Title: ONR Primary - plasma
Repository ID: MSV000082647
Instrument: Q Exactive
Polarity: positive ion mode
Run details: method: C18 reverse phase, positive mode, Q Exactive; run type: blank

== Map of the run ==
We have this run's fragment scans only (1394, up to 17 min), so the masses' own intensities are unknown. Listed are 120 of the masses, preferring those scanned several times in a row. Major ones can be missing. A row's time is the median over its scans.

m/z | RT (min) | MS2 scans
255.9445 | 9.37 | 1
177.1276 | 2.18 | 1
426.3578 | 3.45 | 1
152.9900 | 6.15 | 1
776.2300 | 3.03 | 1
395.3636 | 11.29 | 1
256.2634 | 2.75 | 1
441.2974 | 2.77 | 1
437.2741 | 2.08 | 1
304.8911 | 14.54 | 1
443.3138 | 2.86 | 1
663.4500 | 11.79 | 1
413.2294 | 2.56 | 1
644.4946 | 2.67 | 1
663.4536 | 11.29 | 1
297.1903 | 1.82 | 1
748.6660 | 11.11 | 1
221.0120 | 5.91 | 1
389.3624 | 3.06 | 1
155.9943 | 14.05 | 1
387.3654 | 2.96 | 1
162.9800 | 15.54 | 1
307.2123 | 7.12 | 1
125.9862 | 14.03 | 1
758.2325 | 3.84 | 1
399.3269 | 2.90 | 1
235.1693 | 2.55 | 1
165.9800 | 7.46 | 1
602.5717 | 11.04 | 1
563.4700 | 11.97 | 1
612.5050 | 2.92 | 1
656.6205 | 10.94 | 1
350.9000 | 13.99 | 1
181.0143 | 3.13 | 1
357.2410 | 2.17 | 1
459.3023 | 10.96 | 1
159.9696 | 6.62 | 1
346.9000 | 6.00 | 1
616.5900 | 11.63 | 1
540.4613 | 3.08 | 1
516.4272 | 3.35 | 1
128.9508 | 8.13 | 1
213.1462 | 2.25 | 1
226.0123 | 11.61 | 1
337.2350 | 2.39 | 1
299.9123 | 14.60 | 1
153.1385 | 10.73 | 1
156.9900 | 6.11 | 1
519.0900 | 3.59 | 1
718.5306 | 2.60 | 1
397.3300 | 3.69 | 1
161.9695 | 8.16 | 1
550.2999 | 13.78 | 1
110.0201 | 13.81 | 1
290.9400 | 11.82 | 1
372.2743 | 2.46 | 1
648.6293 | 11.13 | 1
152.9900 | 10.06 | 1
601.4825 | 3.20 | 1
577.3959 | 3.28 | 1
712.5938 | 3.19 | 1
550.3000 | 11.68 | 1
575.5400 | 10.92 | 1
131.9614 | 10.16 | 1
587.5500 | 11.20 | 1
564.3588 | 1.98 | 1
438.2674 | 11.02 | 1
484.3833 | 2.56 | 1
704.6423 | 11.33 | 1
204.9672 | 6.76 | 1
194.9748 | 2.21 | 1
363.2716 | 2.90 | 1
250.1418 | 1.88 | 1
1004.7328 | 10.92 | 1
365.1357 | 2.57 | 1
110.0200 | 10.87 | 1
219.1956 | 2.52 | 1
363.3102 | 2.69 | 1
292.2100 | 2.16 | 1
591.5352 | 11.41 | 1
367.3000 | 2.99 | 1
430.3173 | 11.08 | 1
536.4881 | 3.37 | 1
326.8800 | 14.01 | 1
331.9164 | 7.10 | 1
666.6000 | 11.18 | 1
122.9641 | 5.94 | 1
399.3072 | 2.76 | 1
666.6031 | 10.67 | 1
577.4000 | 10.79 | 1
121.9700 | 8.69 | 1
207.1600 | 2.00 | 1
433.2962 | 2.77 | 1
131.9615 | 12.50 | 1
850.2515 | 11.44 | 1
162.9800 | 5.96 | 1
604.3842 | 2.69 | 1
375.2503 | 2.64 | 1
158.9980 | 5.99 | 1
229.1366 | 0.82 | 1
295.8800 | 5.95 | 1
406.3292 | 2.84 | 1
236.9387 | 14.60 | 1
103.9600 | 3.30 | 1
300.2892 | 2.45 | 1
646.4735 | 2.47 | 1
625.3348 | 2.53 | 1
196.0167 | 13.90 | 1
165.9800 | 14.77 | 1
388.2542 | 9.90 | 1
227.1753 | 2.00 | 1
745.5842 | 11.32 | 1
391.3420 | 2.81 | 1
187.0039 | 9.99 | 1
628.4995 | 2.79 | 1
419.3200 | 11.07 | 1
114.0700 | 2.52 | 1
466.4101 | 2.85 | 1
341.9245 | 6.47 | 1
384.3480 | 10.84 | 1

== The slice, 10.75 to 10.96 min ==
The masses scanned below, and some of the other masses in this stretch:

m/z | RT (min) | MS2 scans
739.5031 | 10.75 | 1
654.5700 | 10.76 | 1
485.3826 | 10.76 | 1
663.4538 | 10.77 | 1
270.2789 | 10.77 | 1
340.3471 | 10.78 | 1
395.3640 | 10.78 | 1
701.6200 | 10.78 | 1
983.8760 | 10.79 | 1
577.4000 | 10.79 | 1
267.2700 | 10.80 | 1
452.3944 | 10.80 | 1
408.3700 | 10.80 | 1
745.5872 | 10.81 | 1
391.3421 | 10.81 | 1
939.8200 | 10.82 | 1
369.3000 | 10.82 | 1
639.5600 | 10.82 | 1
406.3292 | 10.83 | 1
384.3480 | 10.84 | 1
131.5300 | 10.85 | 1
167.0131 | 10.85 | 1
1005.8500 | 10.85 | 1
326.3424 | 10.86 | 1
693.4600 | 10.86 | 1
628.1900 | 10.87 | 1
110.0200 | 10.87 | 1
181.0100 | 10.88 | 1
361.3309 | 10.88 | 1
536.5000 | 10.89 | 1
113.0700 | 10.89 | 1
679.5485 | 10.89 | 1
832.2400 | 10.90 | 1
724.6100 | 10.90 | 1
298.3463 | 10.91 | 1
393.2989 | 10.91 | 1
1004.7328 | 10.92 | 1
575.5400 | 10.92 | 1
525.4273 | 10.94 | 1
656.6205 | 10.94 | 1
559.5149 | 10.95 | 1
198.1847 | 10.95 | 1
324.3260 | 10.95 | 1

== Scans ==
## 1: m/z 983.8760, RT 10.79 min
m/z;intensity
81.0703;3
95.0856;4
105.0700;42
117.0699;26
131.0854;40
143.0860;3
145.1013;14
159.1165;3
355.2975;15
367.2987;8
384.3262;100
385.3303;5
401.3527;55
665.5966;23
By mass alone: 145.1013 C11H13+, 131.0854 C10H11+, 117.0699 C9H9+, 105.0700 C8H9+.

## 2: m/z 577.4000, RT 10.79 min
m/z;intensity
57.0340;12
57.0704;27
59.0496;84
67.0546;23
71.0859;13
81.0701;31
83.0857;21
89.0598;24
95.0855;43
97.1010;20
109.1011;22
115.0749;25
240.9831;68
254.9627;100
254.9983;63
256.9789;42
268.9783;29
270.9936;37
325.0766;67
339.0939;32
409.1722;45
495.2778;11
By mass alone: 115.0749 C6H11O2+, 109.1011 C8H13+, 97.1010 C7H13+, 95.0855 C7H11+, 89.0598 C4H9O2+, 83.0857 C6H11+, 81.0701 C6H9+, 71.0859 C5H11+, 67.0546 C5H7+, 59.0496 C3H7O+, 57.0704 C4H9+, 57.0340 C3H5O+. Often a marker: 89.0598 (polyethylene glycol unit); isomers are possible.

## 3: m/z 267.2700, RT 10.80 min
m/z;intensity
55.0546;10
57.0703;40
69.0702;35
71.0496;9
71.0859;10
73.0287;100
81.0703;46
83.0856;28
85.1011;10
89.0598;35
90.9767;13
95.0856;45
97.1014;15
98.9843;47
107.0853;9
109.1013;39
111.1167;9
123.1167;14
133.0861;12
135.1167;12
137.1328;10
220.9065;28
By mass alone: 137.1328 C10H17+, 123.1167 C9H15+, 111.1167 C8H15+, 109.1013 C8H13+, 97.1014 C7H13+, 95.0856 C7H11+, 85.1011 C6H13+, 83.0856 C6H11+, 81.0703 C6H9+, 71.0859 C5H11+, 71.0496 C4H7O+, 69.0702 C5H9+, 57.0703 C4H9+, 55.0546 C4H7+.

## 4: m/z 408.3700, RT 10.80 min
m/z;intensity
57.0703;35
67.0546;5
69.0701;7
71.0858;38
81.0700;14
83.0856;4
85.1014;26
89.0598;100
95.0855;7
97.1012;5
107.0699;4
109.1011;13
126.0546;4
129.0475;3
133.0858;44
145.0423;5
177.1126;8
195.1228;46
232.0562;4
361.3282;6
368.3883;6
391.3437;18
[M+NH4]+ of C22H46O5; a weak lead is 2-[2-[2-(2-tetradecoxyethoxy)ethoxy]ethoxy]ethanol, CCCCCCCCCCCCCCOCCOCCOCCOCCO or something close to it. Class: Organooxygen compounds.
Possible structures for C22H46O5 [M+NH4]+ (probability):
- 2-[2-[2-(2-tetradecoxyethoxy)ethoxy]ethoxy]ethanol, CCCCCCCCCCCCCCOCCOCCOCCOCCO, p=0.39
- something else, p=0.61
Peaks:
- 57.0703 C4H9+
- 67.0546 C5H7+
- 69.0701 C5H9+
- 71.0858 C5H11+
- 81.0700 C6H9+
- 85.1014 C6H13+
- 95.0855 C7H11+
- 97.1012 C7H13+
- 107.0699 C4H11O3+
- 109.1011 C8H13+
- 195.1228 C8H19O5+

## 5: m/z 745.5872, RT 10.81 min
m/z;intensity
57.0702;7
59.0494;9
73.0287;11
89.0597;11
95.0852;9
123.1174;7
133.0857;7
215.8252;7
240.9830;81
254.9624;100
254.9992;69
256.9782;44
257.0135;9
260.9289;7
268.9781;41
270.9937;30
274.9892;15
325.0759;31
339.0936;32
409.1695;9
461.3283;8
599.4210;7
By mass alone: 133.0857 C6H13O3+, 123.1174 C9H15+, 95.0852 C7H11+, 89.0597 C4H9O2+, 73.0287 C3H5O2+, 59.0494 C3H7O+, 57.0702 C4H9+.

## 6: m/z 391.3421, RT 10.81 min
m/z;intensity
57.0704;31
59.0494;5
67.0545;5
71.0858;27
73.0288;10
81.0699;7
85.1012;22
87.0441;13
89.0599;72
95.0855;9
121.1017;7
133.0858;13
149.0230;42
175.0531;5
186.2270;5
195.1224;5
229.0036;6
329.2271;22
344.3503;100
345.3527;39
Comes out with scan 4, and the two masses fit one molecule, C22H46O5, as [M+NH4]+ there and [M+H]+ here. So this ion is probably C22H47O5+.

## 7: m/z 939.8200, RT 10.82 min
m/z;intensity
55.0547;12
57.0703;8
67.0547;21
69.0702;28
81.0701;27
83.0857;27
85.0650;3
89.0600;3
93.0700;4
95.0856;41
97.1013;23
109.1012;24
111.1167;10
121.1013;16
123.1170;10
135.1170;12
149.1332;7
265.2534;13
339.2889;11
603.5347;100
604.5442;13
By mass alone: 135.1170 C10H15+, 123.1170 C9H15+, 121.1013 C9H13+, 111.1167 C8H15+, 109.1012 C8H13+, 97.1013 C7H13+, 95.0856 C7H11+, 83.0857 C6H11+, 81.0701 C6H9+, 69.0702 C5H9+, 67.0547 C5H7+, 57.0703 C4H9+, 55.0547 C4H7+.

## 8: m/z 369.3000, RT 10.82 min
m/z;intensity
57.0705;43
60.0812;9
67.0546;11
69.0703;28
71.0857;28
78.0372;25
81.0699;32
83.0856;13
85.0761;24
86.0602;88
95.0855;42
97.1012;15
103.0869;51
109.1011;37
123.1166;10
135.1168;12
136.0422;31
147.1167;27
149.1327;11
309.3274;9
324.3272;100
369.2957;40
Best ion formula, uncertain: C22H41O4+.

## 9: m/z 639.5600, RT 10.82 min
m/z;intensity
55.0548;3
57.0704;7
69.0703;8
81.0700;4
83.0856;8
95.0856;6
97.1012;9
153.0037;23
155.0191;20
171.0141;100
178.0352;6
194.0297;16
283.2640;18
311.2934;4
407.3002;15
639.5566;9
By mass alone: 97.1012 C7H13+, 95.0856 C7H11+, 83.0856 C6H11+, 69.0703 C5H9+, 57.0704 C4H9+.

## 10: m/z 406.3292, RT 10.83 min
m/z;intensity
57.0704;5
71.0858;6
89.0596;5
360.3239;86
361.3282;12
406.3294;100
Best ion formula, uncertain: C23H45NNaO3+. Another ion of the same compound would help confirm this.
Peaks:
- 57.0704 C4H9+
- 71.0858 C5H11+
- 360.3239 C22H43NNaO+ (loss of CH2O2)
- 406.3294 C23H45NNaO3+ (precursor)

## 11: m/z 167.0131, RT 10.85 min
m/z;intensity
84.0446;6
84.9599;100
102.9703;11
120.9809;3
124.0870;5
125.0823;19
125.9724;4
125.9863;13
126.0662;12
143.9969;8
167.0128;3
Reads as inorganic or metal-containing ion.

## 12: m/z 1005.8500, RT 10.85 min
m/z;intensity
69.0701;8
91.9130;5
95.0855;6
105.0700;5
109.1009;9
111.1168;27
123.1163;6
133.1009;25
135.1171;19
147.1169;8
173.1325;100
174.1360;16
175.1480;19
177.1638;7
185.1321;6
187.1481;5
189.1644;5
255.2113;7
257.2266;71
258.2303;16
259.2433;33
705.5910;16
By mass alone: 173.1325 C13H17+, 147.1169 C11H15+, 135.1171 C10H15+, 133.1009 C10H13+, 123.1163 C9H15+, 111.1168 C8H15+, 109.1009 C8H13+, 95.0855 C7H11+, 69.0701 C5H9+.

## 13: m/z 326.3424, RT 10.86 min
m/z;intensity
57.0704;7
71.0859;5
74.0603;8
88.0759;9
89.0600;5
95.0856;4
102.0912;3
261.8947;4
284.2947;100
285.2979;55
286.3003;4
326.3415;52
The ion is C21H44NO+.
Peaks:
- 57.0704 C4H9+
- 71.0859 C5H11+
- 74.0603 C3H8NO+
- 88.0759 C4H10NO+
- 95.0856 C7H11+
- 284.2947 C18H38NO+ (loss of C3H6)
- 326.3415 C21H44NO+ (precursor)

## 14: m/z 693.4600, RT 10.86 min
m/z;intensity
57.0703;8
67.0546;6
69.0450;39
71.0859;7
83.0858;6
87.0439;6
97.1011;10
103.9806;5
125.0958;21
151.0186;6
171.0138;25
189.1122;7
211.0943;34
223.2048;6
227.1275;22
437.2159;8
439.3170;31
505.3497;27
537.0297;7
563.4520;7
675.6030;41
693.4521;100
By mass alone: 125.0958 C8H13O+, 97.1011 C7H13+, 87.0439 C4H7O2+, 83.0858 C6H11+, 71.0859 C5H11+, 69.0450 C3H5N2+, 67.0546 C5H7+, 57.0703 C4H9+.

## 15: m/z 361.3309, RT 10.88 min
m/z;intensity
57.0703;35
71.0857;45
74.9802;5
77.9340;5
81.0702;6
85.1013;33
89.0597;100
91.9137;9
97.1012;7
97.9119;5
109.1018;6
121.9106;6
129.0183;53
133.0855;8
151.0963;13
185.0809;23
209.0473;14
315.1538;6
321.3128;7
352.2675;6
[M+H]+ of C21H44O4; a weak lead is 2-[2-(2-pentadecoxyethoxy)ethoxy]ethanol, CCCCCCCCCCCCCCCOCCOCCOCCO or something close to it. Class: Organooxygen compounds.
Possible structures for C21H44O4 [M+H]+ (probability):
- 2-[2-(2-pentadecoxyethoxy)ethoxy]ethanol, CCCCCCCCCCCCCCCOCCOCCOCCO, p=0.43
- something else, p=0.57
Peaks:
- 57.0703 C4H9+
- 71.0857 C5H11+
- 81.0702 C6H9+
- 85.1013 C6H13+
- 97.1012 C7H13+
- 109.1018 C8H13+
- 151.0963 C6H15O4+

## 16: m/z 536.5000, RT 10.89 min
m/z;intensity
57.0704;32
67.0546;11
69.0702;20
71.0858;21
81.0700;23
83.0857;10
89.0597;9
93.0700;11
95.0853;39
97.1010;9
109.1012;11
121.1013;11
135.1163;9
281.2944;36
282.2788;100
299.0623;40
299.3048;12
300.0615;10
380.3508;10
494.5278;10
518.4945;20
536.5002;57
By mass alone: 121.1013 C9H13+, 109.1012 C8H13+, 97.1010 C7H13+, 95.0853 C7H11+, 93.0700 C7H9+, 89.0597 C4H9O2+, 83.0857 C6H11+, 81.0700 C6H9+, 71.0858 C5H11+, 69.0702 C5H9+, 67.0546 C5H7+, 57.0704 C4H9+.

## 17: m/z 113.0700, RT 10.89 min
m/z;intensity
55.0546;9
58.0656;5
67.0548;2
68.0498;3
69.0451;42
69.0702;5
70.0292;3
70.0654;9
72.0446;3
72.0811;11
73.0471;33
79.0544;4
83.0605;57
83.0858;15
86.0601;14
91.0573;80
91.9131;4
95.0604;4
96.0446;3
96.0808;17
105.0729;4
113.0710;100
Precursor loses HCN to 86.0601, CH2O to 83.0605, HNCO to 70.0654. By mass alone: 95.0604 C5H7N2+, 86.0601 C4H8NO+, 83.0605 C4H7N2+, 70.0654 C4H8N+, 69.0702 C5H9+, 69.0451 C3H5N2+, 58.0656 C3H8N+, 55.0546 C4H7+.

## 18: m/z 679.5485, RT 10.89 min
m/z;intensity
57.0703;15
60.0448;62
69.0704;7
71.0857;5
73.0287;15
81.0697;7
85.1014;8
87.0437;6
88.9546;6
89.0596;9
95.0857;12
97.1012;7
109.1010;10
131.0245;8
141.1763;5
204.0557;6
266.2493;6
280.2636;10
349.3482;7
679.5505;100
By mass alone: 109.1010 C8H13+, 97.1012 C7H13+, 95.0857 C7H11+, 89.0596 C4H9O2+, 87.0437 C4H7O2+, 85.1014 C6H13+, 81.0697 C6H9+, 73.0287 C3H5O2+, 71.0857 C5H11+, 69.0704 C5H9+, 60.0448 C2H6NO+, 57.0703 C4H9+.

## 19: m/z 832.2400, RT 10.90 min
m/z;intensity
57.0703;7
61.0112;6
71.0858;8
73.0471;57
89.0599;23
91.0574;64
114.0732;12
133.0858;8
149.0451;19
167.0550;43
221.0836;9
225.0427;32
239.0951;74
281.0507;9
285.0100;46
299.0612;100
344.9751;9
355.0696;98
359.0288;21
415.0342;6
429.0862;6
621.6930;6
Reads as siloxane background ion.

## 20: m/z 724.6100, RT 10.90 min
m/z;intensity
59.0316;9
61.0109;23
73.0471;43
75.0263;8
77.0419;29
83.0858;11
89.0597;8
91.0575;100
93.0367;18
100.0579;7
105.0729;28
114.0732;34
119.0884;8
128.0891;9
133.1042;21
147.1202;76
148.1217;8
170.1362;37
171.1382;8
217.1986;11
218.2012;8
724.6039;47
By mass alone: 89.0597 C4H9O2+, 83.0858 C6H11+.

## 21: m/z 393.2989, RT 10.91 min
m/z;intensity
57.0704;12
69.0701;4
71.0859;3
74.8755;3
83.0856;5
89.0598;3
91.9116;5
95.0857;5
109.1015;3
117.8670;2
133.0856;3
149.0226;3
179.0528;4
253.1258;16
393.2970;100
By mass alone: 133.0856 C6H13O3+, 109.1015 C8H13+, 95.0857 C7H11+, 89.0598 C4H9O2+, 83.0856 C6H11+, 71.0859 C5H11+, 69.0701 C5H9+, 57.0704 C4H9+. Often a marker: 133.0856 (polyethylene glycol unit), 89.0598 (polyethylene glycol unit); isomers are possible.

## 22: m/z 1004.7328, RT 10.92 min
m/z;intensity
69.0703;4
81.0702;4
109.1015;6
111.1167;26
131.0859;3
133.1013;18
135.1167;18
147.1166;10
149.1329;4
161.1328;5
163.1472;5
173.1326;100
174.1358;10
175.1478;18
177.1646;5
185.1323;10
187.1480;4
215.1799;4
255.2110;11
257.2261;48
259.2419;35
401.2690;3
By mass alone: 173.1326 C13H17+, 147.1166 C11H15+, 135.1167 C10H15+, 133.1013 C10H13+, 111.1167 C8H15+, 109.1015 C8H13+.

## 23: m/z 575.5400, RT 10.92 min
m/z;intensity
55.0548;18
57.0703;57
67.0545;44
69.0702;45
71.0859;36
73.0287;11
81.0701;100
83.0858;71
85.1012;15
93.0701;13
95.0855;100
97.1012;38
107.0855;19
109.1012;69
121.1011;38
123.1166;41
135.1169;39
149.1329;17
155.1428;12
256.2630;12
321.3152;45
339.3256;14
Best ion formula, uncertain: C38H71O3+.
Peaks:
- 55.0548 C4H7+
- 57.0703 C4H9+
- 67.0545 C5H7+
- 69.0702 C5H9+
- 71.0859 C5H11+
- 73.0287 C3H5O2+
- 81.0701 C6H9+
- 83.0858 C6H11+
- 85.1012 C6H13+
- 93.0701 C7H9+
- 95.0855 C7H11+
- 97.1012 C7H13+
- 107.0855 C8H11+
- 109.1012 C8H13+
- 121.1011 C9H13+
- 123.1166 C9H15+
- 135.1169 C10H15+
- 149.1329 C11H17+
- 155.1428 C10H19O+
- 321.3152 C22H41O+
- 339.3256 C22H43O2+

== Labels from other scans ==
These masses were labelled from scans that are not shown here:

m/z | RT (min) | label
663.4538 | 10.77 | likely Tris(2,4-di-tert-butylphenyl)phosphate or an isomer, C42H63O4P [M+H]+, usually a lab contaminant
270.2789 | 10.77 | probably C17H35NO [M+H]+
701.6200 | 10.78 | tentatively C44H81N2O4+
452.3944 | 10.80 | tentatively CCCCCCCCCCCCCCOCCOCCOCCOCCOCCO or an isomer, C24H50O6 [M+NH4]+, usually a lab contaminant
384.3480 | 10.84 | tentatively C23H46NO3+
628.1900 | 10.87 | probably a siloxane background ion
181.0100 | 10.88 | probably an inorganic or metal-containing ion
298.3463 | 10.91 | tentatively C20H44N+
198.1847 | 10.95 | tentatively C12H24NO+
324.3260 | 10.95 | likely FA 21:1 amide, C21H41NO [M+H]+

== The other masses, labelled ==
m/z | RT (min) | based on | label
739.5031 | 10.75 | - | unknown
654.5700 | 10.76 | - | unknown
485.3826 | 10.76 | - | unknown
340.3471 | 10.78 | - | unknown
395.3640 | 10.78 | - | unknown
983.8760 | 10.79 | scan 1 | unknown
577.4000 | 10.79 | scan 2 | unknown
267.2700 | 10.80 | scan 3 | unknown
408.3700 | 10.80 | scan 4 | tentatively 2-[2-[2-(2-tetradecoxyethoxy)ethoxy]ethoxy]ethanol or an isomer, C22H46O5 [M+NH4]+, usually a lab contaminant
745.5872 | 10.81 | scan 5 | unknown
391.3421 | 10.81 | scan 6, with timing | probably [M+H]+ of the molecule that gives 408.3700 (C22H46O5), usually a lab contaminant
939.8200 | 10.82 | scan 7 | unknown
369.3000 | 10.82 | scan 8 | tentatively C22H41O4+
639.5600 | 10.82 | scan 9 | unknown
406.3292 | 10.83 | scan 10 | tentatively C23H45NNaO3+
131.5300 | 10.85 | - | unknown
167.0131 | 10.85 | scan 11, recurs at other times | probably an inorganic or metal-containing ion (perhaps background, or a peak's tail)
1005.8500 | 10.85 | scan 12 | unknown
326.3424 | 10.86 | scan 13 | C21H44NO+
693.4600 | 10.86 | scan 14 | unknown
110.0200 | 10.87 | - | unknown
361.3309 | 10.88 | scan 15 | tentatively 2-[2-(2-pentadecoxyethoxy)ethoxy]ethanol or an isomer, C21H44O4 [M+H]+, usually a lab contaminant
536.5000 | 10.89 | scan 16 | unknown
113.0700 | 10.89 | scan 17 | unknown
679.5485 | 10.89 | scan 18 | unknown
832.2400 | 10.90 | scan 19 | probably a siloxane background ion
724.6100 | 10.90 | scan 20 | unknown
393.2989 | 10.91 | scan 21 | unknown
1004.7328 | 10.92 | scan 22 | unknown
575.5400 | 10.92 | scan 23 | tentatively C38H71O3+
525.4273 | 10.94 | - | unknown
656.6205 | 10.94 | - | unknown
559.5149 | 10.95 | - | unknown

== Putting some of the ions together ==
- At 10.80 min, 2 masses probably come from one molecule, tentatively 2-[2-[2-(2-tetradecoxyethoxy)ethoxy]ethoxy]ethanol or an isomer (C22H46O5), usually a lab contaminant: 408.3700 [M+NH4]+ and 391.3421 [M+H]+.